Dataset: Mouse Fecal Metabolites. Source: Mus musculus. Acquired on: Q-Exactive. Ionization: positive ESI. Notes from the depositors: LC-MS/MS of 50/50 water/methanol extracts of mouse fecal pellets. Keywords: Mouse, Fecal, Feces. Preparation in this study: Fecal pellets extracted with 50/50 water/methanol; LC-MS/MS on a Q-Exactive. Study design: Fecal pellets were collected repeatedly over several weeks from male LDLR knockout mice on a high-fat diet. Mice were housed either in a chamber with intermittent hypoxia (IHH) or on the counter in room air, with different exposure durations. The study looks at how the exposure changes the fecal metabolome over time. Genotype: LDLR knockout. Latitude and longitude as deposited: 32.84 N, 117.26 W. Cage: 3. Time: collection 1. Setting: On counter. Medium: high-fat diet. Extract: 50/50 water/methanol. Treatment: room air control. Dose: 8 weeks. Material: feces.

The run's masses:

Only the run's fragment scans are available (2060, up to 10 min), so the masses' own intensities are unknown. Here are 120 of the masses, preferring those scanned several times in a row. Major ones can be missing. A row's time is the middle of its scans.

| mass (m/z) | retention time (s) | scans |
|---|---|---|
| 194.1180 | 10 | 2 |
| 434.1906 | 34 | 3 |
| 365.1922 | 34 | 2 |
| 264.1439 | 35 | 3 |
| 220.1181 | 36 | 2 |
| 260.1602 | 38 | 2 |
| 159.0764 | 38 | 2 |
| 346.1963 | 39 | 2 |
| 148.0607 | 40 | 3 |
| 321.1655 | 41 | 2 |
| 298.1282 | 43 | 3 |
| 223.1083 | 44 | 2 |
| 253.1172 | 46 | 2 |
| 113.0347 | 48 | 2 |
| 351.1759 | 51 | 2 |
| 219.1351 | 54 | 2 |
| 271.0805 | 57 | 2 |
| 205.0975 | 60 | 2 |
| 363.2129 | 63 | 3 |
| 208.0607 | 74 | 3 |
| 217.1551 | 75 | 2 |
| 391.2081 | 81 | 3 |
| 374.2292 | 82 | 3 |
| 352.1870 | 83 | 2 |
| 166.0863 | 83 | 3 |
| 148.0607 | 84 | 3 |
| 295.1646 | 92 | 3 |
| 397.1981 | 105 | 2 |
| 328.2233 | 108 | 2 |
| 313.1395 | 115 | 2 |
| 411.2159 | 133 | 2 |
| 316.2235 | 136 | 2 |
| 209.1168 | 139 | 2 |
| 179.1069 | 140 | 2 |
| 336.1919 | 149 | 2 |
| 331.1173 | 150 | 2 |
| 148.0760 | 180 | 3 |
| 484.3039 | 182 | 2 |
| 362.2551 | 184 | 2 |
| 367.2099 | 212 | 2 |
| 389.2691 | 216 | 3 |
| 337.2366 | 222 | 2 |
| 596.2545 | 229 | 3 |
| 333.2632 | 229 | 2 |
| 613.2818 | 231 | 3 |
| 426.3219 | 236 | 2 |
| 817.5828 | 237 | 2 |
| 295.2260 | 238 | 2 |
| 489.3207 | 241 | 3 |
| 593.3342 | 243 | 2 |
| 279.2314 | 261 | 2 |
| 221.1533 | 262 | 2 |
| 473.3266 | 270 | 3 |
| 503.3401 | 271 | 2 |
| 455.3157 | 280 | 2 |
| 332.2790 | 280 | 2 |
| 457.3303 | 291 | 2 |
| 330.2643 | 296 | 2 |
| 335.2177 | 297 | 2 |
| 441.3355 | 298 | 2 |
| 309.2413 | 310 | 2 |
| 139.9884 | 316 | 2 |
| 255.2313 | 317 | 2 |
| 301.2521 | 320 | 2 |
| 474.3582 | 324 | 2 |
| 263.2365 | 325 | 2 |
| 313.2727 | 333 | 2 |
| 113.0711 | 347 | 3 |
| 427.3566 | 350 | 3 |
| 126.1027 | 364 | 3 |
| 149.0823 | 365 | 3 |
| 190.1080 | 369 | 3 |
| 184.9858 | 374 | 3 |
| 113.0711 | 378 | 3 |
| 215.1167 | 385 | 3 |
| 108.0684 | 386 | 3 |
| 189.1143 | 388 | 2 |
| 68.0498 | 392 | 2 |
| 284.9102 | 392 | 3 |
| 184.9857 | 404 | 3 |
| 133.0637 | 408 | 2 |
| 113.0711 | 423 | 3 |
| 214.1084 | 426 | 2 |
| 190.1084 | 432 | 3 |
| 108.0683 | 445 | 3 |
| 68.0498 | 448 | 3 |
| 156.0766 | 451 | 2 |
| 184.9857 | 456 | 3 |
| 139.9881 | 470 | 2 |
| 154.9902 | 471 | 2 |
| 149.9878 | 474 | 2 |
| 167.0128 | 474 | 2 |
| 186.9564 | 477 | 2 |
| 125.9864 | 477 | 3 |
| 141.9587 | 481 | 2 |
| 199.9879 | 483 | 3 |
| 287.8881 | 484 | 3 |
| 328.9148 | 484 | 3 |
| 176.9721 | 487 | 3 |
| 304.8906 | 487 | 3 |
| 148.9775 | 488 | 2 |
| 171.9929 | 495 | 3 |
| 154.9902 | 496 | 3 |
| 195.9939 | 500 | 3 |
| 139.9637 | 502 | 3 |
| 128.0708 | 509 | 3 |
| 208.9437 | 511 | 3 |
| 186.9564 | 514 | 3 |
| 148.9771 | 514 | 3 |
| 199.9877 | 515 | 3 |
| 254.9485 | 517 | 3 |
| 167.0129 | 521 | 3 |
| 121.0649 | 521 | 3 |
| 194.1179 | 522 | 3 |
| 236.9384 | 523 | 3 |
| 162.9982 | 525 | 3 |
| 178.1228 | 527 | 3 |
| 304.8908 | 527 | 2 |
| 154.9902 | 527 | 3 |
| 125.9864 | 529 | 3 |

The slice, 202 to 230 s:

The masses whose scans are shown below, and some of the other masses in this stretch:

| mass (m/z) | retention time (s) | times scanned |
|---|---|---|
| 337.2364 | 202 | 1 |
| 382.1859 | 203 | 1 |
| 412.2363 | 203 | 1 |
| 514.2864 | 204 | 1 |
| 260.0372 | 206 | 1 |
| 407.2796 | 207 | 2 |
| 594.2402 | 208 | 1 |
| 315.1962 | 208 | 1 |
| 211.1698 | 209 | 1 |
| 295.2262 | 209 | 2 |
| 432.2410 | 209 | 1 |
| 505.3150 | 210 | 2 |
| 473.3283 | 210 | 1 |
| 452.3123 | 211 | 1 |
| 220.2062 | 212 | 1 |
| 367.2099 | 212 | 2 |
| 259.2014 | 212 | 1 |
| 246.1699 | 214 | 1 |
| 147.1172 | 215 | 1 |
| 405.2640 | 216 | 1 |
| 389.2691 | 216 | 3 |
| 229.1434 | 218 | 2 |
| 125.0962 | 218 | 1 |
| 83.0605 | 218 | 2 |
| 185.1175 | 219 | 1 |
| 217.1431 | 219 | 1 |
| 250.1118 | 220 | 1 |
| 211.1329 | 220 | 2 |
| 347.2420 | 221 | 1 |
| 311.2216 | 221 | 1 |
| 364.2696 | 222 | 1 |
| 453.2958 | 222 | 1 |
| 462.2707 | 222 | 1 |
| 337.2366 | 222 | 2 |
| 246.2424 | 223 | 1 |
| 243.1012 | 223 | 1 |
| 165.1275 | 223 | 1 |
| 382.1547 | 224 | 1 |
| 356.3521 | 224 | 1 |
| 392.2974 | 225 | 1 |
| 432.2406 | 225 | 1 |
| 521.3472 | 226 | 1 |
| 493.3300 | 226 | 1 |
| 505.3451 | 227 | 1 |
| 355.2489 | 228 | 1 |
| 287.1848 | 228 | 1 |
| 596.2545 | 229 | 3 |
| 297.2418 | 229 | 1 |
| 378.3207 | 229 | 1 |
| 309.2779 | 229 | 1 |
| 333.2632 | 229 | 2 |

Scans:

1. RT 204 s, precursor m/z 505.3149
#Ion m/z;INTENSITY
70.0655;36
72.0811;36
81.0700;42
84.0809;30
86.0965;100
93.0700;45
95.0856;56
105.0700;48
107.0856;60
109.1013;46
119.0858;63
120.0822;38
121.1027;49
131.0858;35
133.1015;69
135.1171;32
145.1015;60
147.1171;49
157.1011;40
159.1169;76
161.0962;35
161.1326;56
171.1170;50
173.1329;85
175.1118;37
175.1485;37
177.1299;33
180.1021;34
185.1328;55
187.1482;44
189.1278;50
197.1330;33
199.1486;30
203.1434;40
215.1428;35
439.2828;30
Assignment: Formula only (level 4): C28H39F3N4O, [M+H]+.
Annotated peaks: 70.0655 = C4H8N+; 72.0811 = C4H10N+; 81.0700 = C6H9+; 84.0809 = C5H10N+; 86.0965 = C5H12N+; 95.0856 = C7H11+; 109.1013 = C8H13+; 120.0822 = C5H11FNO+; 157.1011 = C12H13+; 161.0962 = C11H13O+; 175.1118 = C12H15O+; 180.1021 = C8H12N4O+•; 189.1278 = C13H17O+; 203.1434 = C14H19O+; 215.1428 = C15H19O+

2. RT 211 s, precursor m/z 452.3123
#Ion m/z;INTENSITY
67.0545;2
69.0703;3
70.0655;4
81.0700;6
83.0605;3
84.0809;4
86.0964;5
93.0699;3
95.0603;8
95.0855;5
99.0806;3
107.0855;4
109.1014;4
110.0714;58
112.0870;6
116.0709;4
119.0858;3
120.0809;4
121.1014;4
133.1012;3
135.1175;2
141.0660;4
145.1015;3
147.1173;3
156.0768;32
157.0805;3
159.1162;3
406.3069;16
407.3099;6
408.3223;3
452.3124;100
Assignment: Likely formula C24H41N3O5 ([M+H]+, ion C24H42N3O5+).
Possible structures for C24H41N3O5 [M+H]+ (probability): O=C(O)CCCCCCCCCCCCCCCCC(=O)NC(Cc1cnc[nH]1)C(=O)O (in silico), p=0.12; O=C(CCCCCCCC1OC1CCCCCCCCO)NC(Cc1cnc[nH]1)C(=O)O (in silico), p=0.04; none of these, p=0.84
Annotated peaks: 67.0545 = C5H7+; 69.0703 = C5H9+; 70.0655 = C4H8N+; 81.0700 = C6H9+; 83.0605 = C4H7N2+; 84.0809 = C5H10N+; 86.0964 = C5H12N+; 93.0699 = C7H9+; 95.0603 = C5H7N2+; 95.0855 = C7H11+; 99.0806 = C6H11O+; 107.0855 = C8H11+; 109.1014 = C8H13+; 110.0714 = C5H8N3+; 112.0870 = C5H10N3+; 116.0709 = C5H10NO2+; 119.0858 = C9H11+; 120.0809 = C8H10N+; 133.1012 = C10H13+; 135.1175 = C10H15+; 141.0660 = C6H9N2O2+; 145.1015 = C11H13+; 147.1173 = C11H15+; 156.0768 = C6H10N3O2+; 159.1162 = C12H15+; 406.3069 = C23H40N3O3+ loss of CH2O2; 408.3223 = C23H42N3O3+ loss of CO2; 452.3124 = C24H42N3O5+ precursor

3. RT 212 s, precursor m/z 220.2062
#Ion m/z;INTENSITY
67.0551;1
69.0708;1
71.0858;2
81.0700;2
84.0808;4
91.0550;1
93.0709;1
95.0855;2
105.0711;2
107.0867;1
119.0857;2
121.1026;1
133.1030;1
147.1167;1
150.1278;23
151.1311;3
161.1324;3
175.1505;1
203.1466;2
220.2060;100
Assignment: Composition C15H26N+; not identified further.
Annotated peaks: 67.0551 = C5H7+ loss of C10H19N; 69.0708 = C5H9+ loss of C10H17N; 71.0858 = C5H11+ loss of C10H15N; 81.0700 = C6H9+ loss of C9H17N; 84.0808 = C5H10N+ loss of C10H16; 91.0550 = C7H7+ loss of C8H19N; 93.0709 = C7H9+ loss of C8H17N; 95.0855 = C7H11+ loss of C8H15N; 105.0711 = C8H9+ loss of C7H17N; 107.0867 = C8H11+ loss of C7H15N; 119.0857 = C9H11+ loss of C6H15N; 147.1167 = C11H15+ loss of C4H11N; 150.1278 = C10H16N+ loss of C5H10; 161.1324 = C12H17+ loss of C3H9N; 220.2060 = C15H26N+ precursor

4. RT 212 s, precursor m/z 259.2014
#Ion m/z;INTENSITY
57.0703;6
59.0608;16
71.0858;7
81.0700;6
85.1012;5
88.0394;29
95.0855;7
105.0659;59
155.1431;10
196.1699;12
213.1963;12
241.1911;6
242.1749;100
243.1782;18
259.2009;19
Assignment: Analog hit: Asn-C10:0 | CCCCCCCCCC(=O)NC(CC(N)=O)C(=O)O | [M+H]+ | delta -27.9949 | -CO. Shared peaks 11, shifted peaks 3. Ion C13H27N2O3+, neutral C13H26N2O3. The link is tentative.
Annotated peaks: 57.0703 = C4H9+; 59.0608 = C2H7N2+; 71.0858 = C5H11+ loss of C8H16N2O3; 81.0700 = C6H9+ loss of C7H18N2O3; 85.1012 = C6H13+ loss of C7H14N2O3; 88.0394 = C3H6NO2+ loss of C10H21NO; 95.0855 = C7H11+ loss of C6H16N2O3; 105.0659 = C3H9N2O2+ loss of C10H18O; 155.1431 = C10H19O+ loss of C3H8N2O2; 242.1749 = C13H24NO3+ loss of NH3; 259.2009 = C13H27N2O3+ precursor

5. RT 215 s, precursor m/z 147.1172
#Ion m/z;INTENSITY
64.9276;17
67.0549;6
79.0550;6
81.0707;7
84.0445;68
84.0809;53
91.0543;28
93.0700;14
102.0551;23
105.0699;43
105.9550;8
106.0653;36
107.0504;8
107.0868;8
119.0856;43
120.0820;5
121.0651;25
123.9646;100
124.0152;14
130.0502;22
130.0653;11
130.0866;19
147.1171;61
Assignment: Precursor loses C2H4 to 119.0856, C3H6 to 105.0699, C4H8 to 91.0543. Fragments with one fitting formula: 119.0856 C9H11+, 107.0868 C8H11+, 105.0699 C8H9+, 93.0700 C7H9+, 91.0543 C7H7+, 81.0707 C6H9+, 79.0550 C6H7+, 67.0549 C5H7+. Possible markers: 91.0543 (benzyl or tropylium). No confident formula. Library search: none.

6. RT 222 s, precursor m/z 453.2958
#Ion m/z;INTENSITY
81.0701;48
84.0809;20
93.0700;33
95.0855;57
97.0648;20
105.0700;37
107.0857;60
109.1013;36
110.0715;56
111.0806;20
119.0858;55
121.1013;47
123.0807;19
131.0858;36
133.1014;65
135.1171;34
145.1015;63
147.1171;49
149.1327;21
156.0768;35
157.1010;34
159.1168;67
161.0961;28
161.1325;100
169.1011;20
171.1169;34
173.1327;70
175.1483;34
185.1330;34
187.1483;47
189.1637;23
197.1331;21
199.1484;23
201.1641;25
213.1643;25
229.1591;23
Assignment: Fragments with one fitting formula: 173.1327 C13H17+, 171.1169 C13H15+, 169.1011 C13H13+, 161.1325 C12H17+, 159.1168 C12H15+, 157.1010 C12H13+, 149.1327 C11H17+, 147.1171 C11H15+, 145.1015 C11H13+, 135.1171 C10H15+, 133.1014 C10H13+, 131.0858 C10H11+, 119.0858 C9H11+, 109.1013 C8H13+, 107.0857 C8H11+, 105.0700 C8H9+, 95.0855 C7H11+, 93.0700 C7H9+, 84.0809 C5H10N+, 81.0701 C6H9+. Possible markers: 84.0809 (lysine or pipecolate immonium). Tentative formulas, best first: C24H41N2O6+, score 0.22. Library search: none.

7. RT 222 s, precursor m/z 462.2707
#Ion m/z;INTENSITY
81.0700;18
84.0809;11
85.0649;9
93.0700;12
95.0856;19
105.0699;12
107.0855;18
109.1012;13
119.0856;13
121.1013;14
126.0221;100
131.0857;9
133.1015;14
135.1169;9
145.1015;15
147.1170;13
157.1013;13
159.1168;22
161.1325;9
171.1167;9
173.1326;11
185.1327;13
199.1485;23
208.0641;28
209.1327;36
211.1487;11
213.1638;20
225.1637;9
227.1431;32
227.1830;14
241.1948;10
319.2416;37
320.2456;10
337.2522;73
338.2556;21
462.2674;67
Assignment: Tentative composition C26H40NO4S+.
Annotated peaks: 81.0700 = C6H9+; 84.0809 = C5H10N+; 85.0649 = C5H9O+; 93.0700 = C7H9+; 95.0856 = C7H11+; 105.0699 = C8H9+; 107.0855 = C8H11+; 109.1012 = C8H13+; 119.0856 = C9H11+; 126.0221 = C2H8NO3S+; 131.0857 = C10H11+; 133.1015 = C10H13+; 135.1169 = C10H15+; 145.1015 = C11H13+; 147.1170 = C11H15+; 157.1013 = C12H13+; 159.1168 = C12H15+; 161.1325 = C12H17+; 171.1167 = C13H15+; 173.1326 = C13H17+; 185.1327 = C14H17+; 199.1485 = C15H19+; 208.0641 = C7H14NO4S+; 209.1327 = C16H17+; 211.1487 = C16H19+; 213.1638 = C16H21+; 225.1637 = C17H21+; 227.1431 = C16H19O+; 227.1830 = C14H27S+; 241.1948 = C18H25+; 319.2416 = C24H31+; 337.2522 = C24H33O+ loss of C2H7NO3S; 462.2674 = C26H40NO4S+ precursor

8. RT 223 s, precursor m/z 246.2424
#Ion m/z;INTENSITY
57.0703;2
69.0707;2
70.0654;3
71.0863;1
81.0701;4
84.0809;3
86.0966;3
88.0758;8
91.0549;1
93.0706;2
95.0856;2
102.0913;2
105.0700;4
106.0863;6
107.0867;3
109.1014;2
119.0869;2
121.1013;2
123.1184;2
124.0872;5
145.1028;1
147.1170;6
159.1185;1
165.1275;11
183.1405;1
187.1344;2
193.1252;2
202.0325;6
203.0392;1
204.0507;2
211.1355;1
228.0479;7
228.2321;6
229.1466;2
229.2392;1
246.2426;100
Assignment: Tentative composition C14H32NO2+.

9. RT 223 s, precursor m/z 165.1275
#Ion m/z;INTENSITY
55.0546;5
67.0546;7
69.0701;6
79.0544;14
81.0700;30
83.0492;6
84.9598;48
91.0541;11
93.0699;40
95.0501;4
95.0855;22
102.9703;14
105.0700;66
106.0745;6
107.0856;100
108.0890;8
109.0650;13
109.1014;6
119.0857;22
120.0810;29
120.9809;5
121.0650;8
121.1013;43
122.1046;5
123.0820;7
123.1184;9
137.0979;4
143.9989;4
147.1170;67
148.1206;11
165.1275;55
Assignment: Precursor ion composition C11H17O+; no structure assigned.
Annotated peaks: 55.0546 = C4H7+ loss of C7H10O; 67.0546 = C5H7+ loss of C6H10O; 69.0701 = C5H9+ loss of C6H8O; 79.0544 = C6H7+ loss of C5H10O; 81.0700 = C6H9+ loss of C5H8O; 83.0492 = C5H7O+ loss of C6H10; 91.0541 = C7H7+ loss of C4H10O; 93.0699 = C7H9+ loss of C4H8O; 95.0501 = C6H7O+ loss of C5H10; 95.0855 = C7H11+ loss of C4H6O; 105.0700 = C8H9+ loss of C3H8O; 107.0856 = C8H11+ loss of C3H6O; 109.0650 = C7H9O+ loss of C4H8; 109.1014 = C8H13+ loss of C3H4O; 119.0857 = C9H11+ loss of C2H6O; 121.0650 = C8H9O+ loss of C3H8; 147.1170 = C11H15+ loss of H2O; 165.1275 = C11H17O+ precursor

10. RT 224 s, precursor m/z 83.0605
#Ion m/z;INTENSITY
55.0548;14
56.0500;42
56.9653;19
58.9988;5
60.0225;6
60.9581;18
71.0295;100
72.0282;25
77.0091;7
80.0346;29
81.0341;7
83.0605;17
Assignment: Composition C4H7N2+; not identified further. This scan alone may not settle the call. Some main peaks are unassigned, so the spectrum may be mixed.

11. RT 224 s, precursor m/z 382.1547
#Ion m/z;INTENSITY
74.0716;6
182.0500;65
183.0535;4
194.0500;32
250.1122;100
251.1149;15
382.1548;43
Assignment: Likely CSc1nc(NCC=C(C)C)c2ncn(C3OC(CO)C(O)C3O)c2n1 (C16H23N5O4S, [M+H]+).
Possible structures for C16H23N5O4S [M+H]+ (probability): CSc1nc(NCC=C(C)C)c2ncn(C3OC(CO)C(O)C3O)c2n1, p=0.75; none of these, p=0.25
Annotated peaks: 182.0500 = C6H8N5S+; 194.0500 = C7H8N5S+ loss of C9H16O4; 250.1122 = C11H16N5S+ loss of C5H8O4; 382.1548 = C16H24N5O4S+ precursor

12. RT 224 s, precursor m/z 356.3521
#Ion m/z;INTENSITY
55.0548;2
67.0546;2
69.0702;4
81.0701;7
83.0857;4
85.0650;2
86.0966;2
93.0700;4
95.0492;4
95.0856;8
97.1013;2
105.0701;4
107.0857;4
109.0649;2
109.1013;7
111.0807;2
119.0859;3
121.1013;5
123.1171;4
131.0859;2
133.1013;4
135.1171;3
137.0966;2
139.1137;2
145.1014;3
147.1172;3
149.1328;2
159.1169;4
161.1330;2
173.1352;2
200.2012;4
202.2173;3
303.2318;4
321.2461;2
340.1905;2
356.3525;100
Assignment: Tentative composition C22H46NO2+.
Annotated peaks: 55.0548 = C4H7+; 67.0546 = C5H7+; 69.0702 = C5H9+; 81.0701 = C6H9+; 83.0857 = C6H11+; 85.0650 = C5H9O+; 86.0966 = C5H12N+; 93.0700 = C7H9+; 95.0492 = C6H7O+; 95.0856 = C7H11+; 97.1013 = C7H13+; 105.0701 = C8H9+; 107.0857 = C8H11+; 109.0649 = C7H9O+; 109.1013 = C8H13+; 111.0807 = C7H11O+; 119.0859 = C9H11+; 123.1171 = C9H15+; 133.1013 = C10H13+; 135.1171 = C10H15+; 137.0966 = C9H13O+; 147.1172 = C11H15+; 149.1328 = C11H17+; 161.1330 = C12H17+; 200.2012 = C12H26NO+ loss of C10H20O; 202.2173 = C12H28NO+ loss of C10H18O; 356.3525 = C22H46NO2+ precursor

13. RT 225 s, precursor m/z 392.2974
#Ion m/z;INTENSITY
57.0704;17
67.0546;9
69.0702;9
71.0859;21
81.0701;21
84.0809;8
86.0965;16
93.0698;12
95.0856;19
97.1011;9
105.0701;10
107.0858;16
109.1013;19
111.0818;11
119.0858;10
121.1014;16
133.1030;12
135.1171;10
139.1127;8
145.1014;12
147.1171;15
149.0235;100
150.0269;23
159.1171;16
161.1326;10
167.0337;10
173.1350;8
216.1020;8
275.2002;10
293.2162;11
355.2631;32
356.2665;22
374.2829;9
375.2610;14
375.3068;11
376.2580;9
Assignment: Fragments with one fitting formula: 161.1326 C12H17+, 159.1171 C12H15+, 147.1171 C11H15+, 145.1014 C11H13+, 139.1127 C9H15O+, 135.1171 C10H15+, 119.0858 C9H11+, 111.0818 C7H11O+, 109.1013 C8H13+, 107.0858 C8H11+, 105.0701 C8H9+, 97.1011 C7H13+, 95.0856 C7H11+, 93.0698 C7H9+, 86.0965 C5H12N+, 84.0809 C5H10N+, 81.0701 C6H9+, 71.0859 C5H11+, 69.0702 C5H9+, 67.0546 C5H7+, 57.0704 C4H9+. Possible markers: 86.0965 (leucine or isoleucine immonium). No confident formula. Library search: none.

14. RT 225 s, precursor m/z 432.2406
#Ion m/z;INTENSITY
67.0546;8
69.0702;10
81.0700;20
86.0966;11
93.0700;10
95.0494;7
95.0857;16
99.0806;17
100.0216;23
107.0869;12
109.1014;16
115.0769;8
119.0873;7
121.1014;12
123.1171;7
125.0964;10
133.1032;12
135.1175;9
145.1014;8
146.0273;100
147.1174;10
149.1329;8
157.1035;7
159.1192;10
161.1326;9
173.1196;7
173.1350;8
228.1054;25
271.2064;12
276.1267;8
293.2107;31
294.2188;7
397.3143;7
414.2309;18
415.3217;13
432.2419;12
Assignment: Likely formula C21H37NO6S ([M+H]+, ion C21H38NO6S+).
Annotated peaks: 67.0546 = C5H7+; 69.0702 = C5H9+; 81.0700 = C6H9+; 86.0966 = C5H12N+; 93.0700 = C7H9+; 95.0494 = C6H7O+; 95.0857 = C7H11+; 99.0806 = C6H11O+; 100.0216 = C4H6NS+; 107.0869 = C8H11+; 109.1014 = C8H13+; 123.1171 = C9H15+; 125.0964 = C8H13O+; 135.1175 = C10H15+; 145.1014 = C11H13+; 146.0273 = C5H8NO2S+; 147.1174 = C11H15+; 149.1329 = C11H17+; 157.1035 = C9H17S+; 159.1192 = C9H19S+; 161.1326 = C12H17+; 173.1350 = C10H21S+; 228.1054 = C11H18NO2S+; 271.2064 = C19H27O+; 276.1267 = C12H22NO4S+ loss of C9H16O2; 293.2107 = C18H29O3+ loss of C3H9NO3S; 414.2309 = C21H36NO5S+ loss of H2O; 432.2419 = C21H38NO6S+ precursor

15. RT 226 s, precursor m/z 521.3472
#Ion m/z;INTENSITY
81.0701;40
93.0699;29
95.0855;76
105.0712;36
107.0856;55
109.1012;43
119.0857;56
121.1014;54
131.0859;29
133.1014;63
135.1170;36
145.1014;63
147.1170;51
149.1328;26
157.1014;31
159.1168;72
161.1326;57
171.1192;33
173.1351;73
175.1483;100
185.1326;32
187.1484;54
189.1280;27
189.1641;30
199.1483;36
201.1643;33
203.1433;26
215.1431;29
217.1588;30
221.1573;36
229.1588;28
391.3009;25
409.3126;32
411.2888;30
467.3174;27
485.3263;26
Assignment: Likely formula C30H48O7 ([M+H]+, ion C30H49O7+).
Annotated peaks: 81.0701 = C6H9+; 93.0699 = C7H9+; 95.0855 = C7H11+; 105.0712 = C8H9+; 107.0856 = C8H11+; 109.1012 = C8H13+; 119.0857 = C9H11+; 131.0859 = C10H11+; 133.1014 = C10H13+; 135.1170 = C10H15+; 145.1014 = C11H13+; 147.1170 = C11H15+; 149.1328 = C11H17+; 157.1014 = C12H13+; 159.1168 = C12H15+; 161.1326 = C12H17+; 175.1483 = C13H19+; 185.1326 = C14H17+; 187.1484 = C14H19+; 189.1280 = C13H17O+; 189.1641 = C14H21+; 199.1483 = C15H19+; 201.1643 = C15H21+; 203.1433 = C14H19O+; 215.1431 = C15H19O+; 217.1588 = C15H21O+; 229.1588 = C16H21O+; 391.3009 = C28H39O+; 409.3126 = C28H41O2+; 411.2888 = C27H39O3+; 467.3174 = C30H43O4+ loss of 3 H2O; 485.3263 = C30H45O5+ loss of 2 H2O

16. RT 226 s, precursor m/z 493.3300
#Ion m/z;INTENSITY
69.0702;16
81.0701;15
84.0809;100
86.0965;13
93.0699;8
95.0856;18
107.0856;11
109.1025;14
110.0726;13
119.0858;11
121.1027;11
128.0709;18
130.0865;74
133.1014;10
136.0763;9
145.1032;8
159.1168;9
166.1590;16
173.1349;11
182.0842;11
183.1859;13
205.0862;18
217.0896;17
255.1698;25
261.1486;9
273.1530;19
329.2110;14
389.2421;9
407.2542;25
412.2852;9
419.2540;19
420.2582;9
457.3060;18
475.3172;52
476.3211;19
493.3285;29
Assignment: Likely formula C27H44N2O6 ([M+H]+, ion C27H45N2O6+).
Annotated peaks: 69.0702 = C5H9+; 81.0701 = C6H9+; 84.0809 = C5H10N+; 86.0965 = C5H12N+; 93.0699 = C7H9+; 95.0856 = C7H11+; 107.0856 = C8H11+; 109.1025 = C8H13+; 119.0858 = C9H11+; 128.0709 = C6H10NO2+; 130.0865 = C6H12NO2+; 133.1014 = C10H13+; 136.0763 = C8H10NO+; 159.1168 = C12H15+; 166.1590 = C11H20N+; 182.0842 = C12H10N2+•; 183.1859 = C11H23N2+; 205.0862 = C12H13O3+; 217.0896 = C16H11N+•; 255.1698 = C13H23N2O3+; 261.1486 = C16H21O3+; 329.2110 = C21H29O3+ loss of C6H16N2O3; 389.2421 = C22H33N2O4+ loss of C5H12O2; 407.2542 = C22H35N2O5+ loss of C5H10O; 412.2852 = C26H38NO3+; 419.2540 = C23H35N2O5+ loss of C4H10O; 457.3060 = C27H41N2O4+ loss of 2 H2O; 475.3172 = C27H43N2O5+ loss of H2O; 493.3285 = C27H45N2O6+ precursor

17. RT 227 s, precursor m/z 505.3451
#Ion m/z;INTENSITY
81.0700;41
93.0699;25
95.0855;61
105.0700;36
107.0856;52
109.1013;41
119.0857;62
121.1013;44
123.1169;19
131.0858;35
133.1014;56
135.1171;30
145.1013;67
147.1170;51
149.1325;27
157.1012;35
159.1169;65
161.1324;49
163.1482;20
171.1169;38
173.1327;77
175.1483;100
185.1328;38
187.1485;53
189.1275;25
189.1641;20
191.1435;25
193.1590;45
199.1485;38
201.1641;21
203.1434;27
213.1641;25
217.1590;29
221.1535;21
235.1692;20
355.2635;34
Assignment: Fragments with one fitting formula: 173.1327 C13H17+, 171.1169 C13H15+, 163.1482 C12H19+, 161.1324 C12H17+, 159.1169 C12H15+, 157.1012 C12H13+, 149.1325 C11H17+, 147.1170 C11H15+, 145.1013 C11H13+, 135.1171 C10H15+, 133.1014 C10H13+, 131.0858 C10H11+, 123.1169 C9H15+, 119.0857 C9H11+, 109.1013 C8H13+, 107.0856 C8H11+, 105.0700 C8H9+, 95.0855 C7H11+, 93.0699 C7H9+, 81.0700 C6H9+. Tentative formulas, best first: C29H49N2O3S+, score 0.14; C37H45O+, score 0.12; C30H50O4P+, score 0.09. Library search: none.

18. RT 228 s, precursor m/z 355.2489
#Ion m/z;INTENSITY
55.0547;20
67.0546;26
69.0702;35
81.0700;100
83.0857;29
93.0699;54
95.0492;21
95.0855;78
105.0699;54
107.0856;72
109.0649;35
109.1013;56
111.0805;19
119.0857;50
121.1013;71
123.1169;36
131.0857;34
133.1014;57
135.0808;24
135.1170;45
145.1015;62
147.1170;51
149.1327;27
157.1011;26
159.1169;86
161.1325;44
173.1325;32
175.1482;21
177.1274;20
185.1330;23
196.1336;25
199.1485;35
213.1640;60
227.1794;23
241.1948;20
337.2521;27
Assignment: Level 3: C20H34O5 | [M+H]+ | CC1CCC2(CO)C(C(=O)O)=CCCC2C1(C)CCC(CO)CCO or isomer.
Annotated peaks: 55.0547 = C4H7+; 67.0546 = C5H7+; 69.0702 = C5H9+; 81.0700 = C6H9+; 83.0857 = C6H11+; 93.0699 = C7H9+; 95.0855 = C7H11+; 105.0699 = C8H9+; 107.0856 = C8H11+; 109.1013 = C8H13+; 111.0805 = C7H11O+; 119.0857 = C9H11+; 123.1169 = C9H15+; 131.0857 = C10H11+; 133.1014 = C10H13+; 135.1170 = C10H15+; 145.1015 = C11H13+; 147.1170 = C11H15+; 149.1327 = C11H17+; 157.1011 = C12H13+; 159.1169 = C12H15+; 161.1325 = C12H17+ loss of C8H18O5; 173.1325 = C13H17+; 175.1482 = C13H19+ loss of C7H16O5; 185.1330 = C14H17+

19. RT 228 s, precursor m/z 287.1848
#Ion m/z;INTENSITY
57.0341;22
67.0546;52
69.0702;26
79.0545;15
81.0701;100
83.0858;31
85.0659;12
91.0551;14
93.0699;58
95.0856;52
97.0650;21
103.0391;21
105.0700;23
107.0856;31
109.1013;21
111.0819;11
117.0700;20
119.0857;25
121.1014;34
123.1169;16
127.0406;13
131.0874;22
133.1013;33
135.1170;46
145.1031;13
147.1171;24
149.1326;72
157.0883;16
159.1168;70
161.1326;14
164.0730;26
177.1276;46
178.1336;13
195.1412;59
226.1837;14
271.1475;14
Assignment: Composition C15H27O5+; not identified further.
Annotated peaks: 57.0341 = C3H5O+; 67.0546 = C5H7+; 69.0702 = C5H9+; 79.0545 = C6H7+; 81.0701 = C6H9+; 83.0858 = C6H11+; 85.0659 = C5H9O+; 91.0551 = C7H7+; 93.0699 = C7H9+ loss of C8H18O5; 95.0856 = C7H11+ loss of C8H16O5; 97.0650 = C6H9O+ loss of C9H18O4; 103.0391 = C4H7O3+ loss of C11H20O2; 105.0700 = C8H9+; 107.0856 = C8H11+ loss of C7H16O5; 109.1013 = C8H13+ loss of C7H14O5; 117.0700 = C9H9+; 119.0857 = C9H11+; 123.1169 = C9H15+ loss of C6H12O5; 133.1013 = C10H13+; 135.1170 = C10H15+ loss of C5H12O5; 147.1171 = C11H15+; 149.1326 = C11H17+ loss of C4H10O5; 159.1168 = C12H15+; 161.1326 = C12H17+; 177.1276 = C12H17O+

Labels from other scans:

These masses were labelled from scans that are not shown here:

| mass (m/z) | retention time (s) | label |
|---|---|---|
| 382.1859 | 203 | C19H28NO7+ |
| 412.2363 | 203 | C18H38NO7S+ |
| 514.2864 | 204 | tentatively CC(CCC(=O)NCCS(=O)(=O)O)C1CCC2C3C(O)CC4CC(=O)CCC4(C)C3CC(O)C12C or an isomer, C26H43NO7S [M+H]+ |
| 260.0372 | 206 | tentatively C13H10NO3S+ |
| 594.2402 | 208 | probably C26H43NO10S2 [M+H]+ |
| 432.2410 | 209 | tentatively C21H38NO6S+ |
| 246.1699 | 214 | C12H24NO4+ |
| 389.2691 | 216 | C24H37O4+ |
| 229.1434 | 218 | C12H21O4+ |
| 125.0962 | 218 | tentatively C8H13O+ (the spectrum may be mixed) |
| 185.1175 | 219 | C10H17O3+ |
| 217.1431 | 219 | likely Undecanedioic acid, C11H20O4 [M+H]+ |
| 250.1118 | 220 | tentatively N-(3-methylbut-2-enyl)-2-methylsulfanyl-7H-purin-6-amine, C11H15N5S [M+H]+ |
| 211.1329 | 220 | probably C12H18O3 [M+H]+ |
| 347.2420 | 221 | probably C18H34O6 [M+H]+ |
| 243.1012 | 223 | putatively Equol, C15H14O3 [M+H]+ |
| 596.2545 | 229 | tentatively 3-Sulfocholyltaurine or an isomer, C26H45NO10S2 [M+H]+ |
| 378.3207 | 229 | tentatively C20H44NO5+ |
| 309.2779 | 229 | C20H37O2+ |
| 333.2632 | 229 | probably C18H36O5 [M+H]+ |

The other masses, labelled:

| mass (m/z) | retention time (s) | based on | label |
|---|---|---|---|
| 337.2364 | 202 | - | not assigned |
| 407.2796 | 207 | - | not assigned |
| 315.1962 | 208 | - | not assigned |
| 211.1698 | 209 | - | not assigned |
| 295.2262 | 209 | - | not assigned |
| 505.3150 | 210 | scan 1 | probably C28H39F3N4O [M+H]+ |
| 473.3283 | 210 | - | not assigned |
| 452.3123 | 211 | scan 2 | probably C24H41N3O5 [M+H]+ |
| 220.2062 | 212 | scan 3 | C15H26N+ |
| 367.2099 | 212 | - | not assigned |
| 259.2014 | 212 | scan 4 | probably C13H26N2O3 [M+H]+ |
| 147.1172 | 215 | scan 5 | not assigned |
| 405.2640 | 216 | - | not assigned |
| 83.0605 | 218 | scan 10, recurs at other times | probably C4H7N2+ (the spectrum may be mixed) (perhaps background, or a peak's tail) |
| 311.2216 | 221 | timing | probably [M+H-2H2O]+ of the molecule that gives 347.2420 (C18H34O6) |
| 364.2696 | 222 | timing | probably [M+NH4]+ of the molecule that gives 347.2420 (C18H34O6) |
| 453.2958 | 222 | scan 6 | not assigned |
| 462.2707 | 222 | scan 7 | tentatively C26H40NO4S+ |
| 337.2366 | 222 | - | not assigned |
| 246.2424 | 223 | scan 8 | tentatively C14H32NO2+ |
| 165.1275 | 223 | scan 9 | C11H17O+ |
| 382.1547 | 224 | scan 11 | likely CSc1nc(NCC=C(C)C)c2ncn(C3OC(CO)C(O)C3O)c2n1, C16H23N5O4S [M+H]+ |
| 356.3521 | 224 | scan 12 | tentatively C22H46NO2+ |
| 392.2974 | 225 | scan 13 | not assigned |
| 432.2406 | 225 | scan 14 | probably C21H37NO6S [M+H]+ |
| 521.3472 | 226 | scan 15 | probably C30H48O7 [M+H]+ |
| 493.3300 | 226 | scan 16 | probably C27H44N2O6 [M+H]+ |
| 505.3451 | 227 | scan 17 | not assigned |
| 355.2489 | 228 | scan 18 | tentatively CC1CCC2(CO)C(C(=O)O)=CCCC2C1(C)CCC(CO)CCO or an isomer, C20H34O5 [M+H]+ |
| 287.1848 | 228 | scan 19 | C15H27O5+ |
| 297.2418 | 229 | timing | probably [M+H-2H2O]+ of the molecule that gives 333.2632 (C18H36O5) |

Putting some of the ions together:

- At 221 s, 3 masses probably come from one molecule, C18H34O6: 347.2420 [M+H]+, 364.2696 [M+NH4]+ and 311.2216 [M+H-2H2O]+.
- At 229 s, 2 masses probably come from one molecule, C18H36O5: 333.2632 [M+H]+ and 297.2418 [M+H-2H2O]+.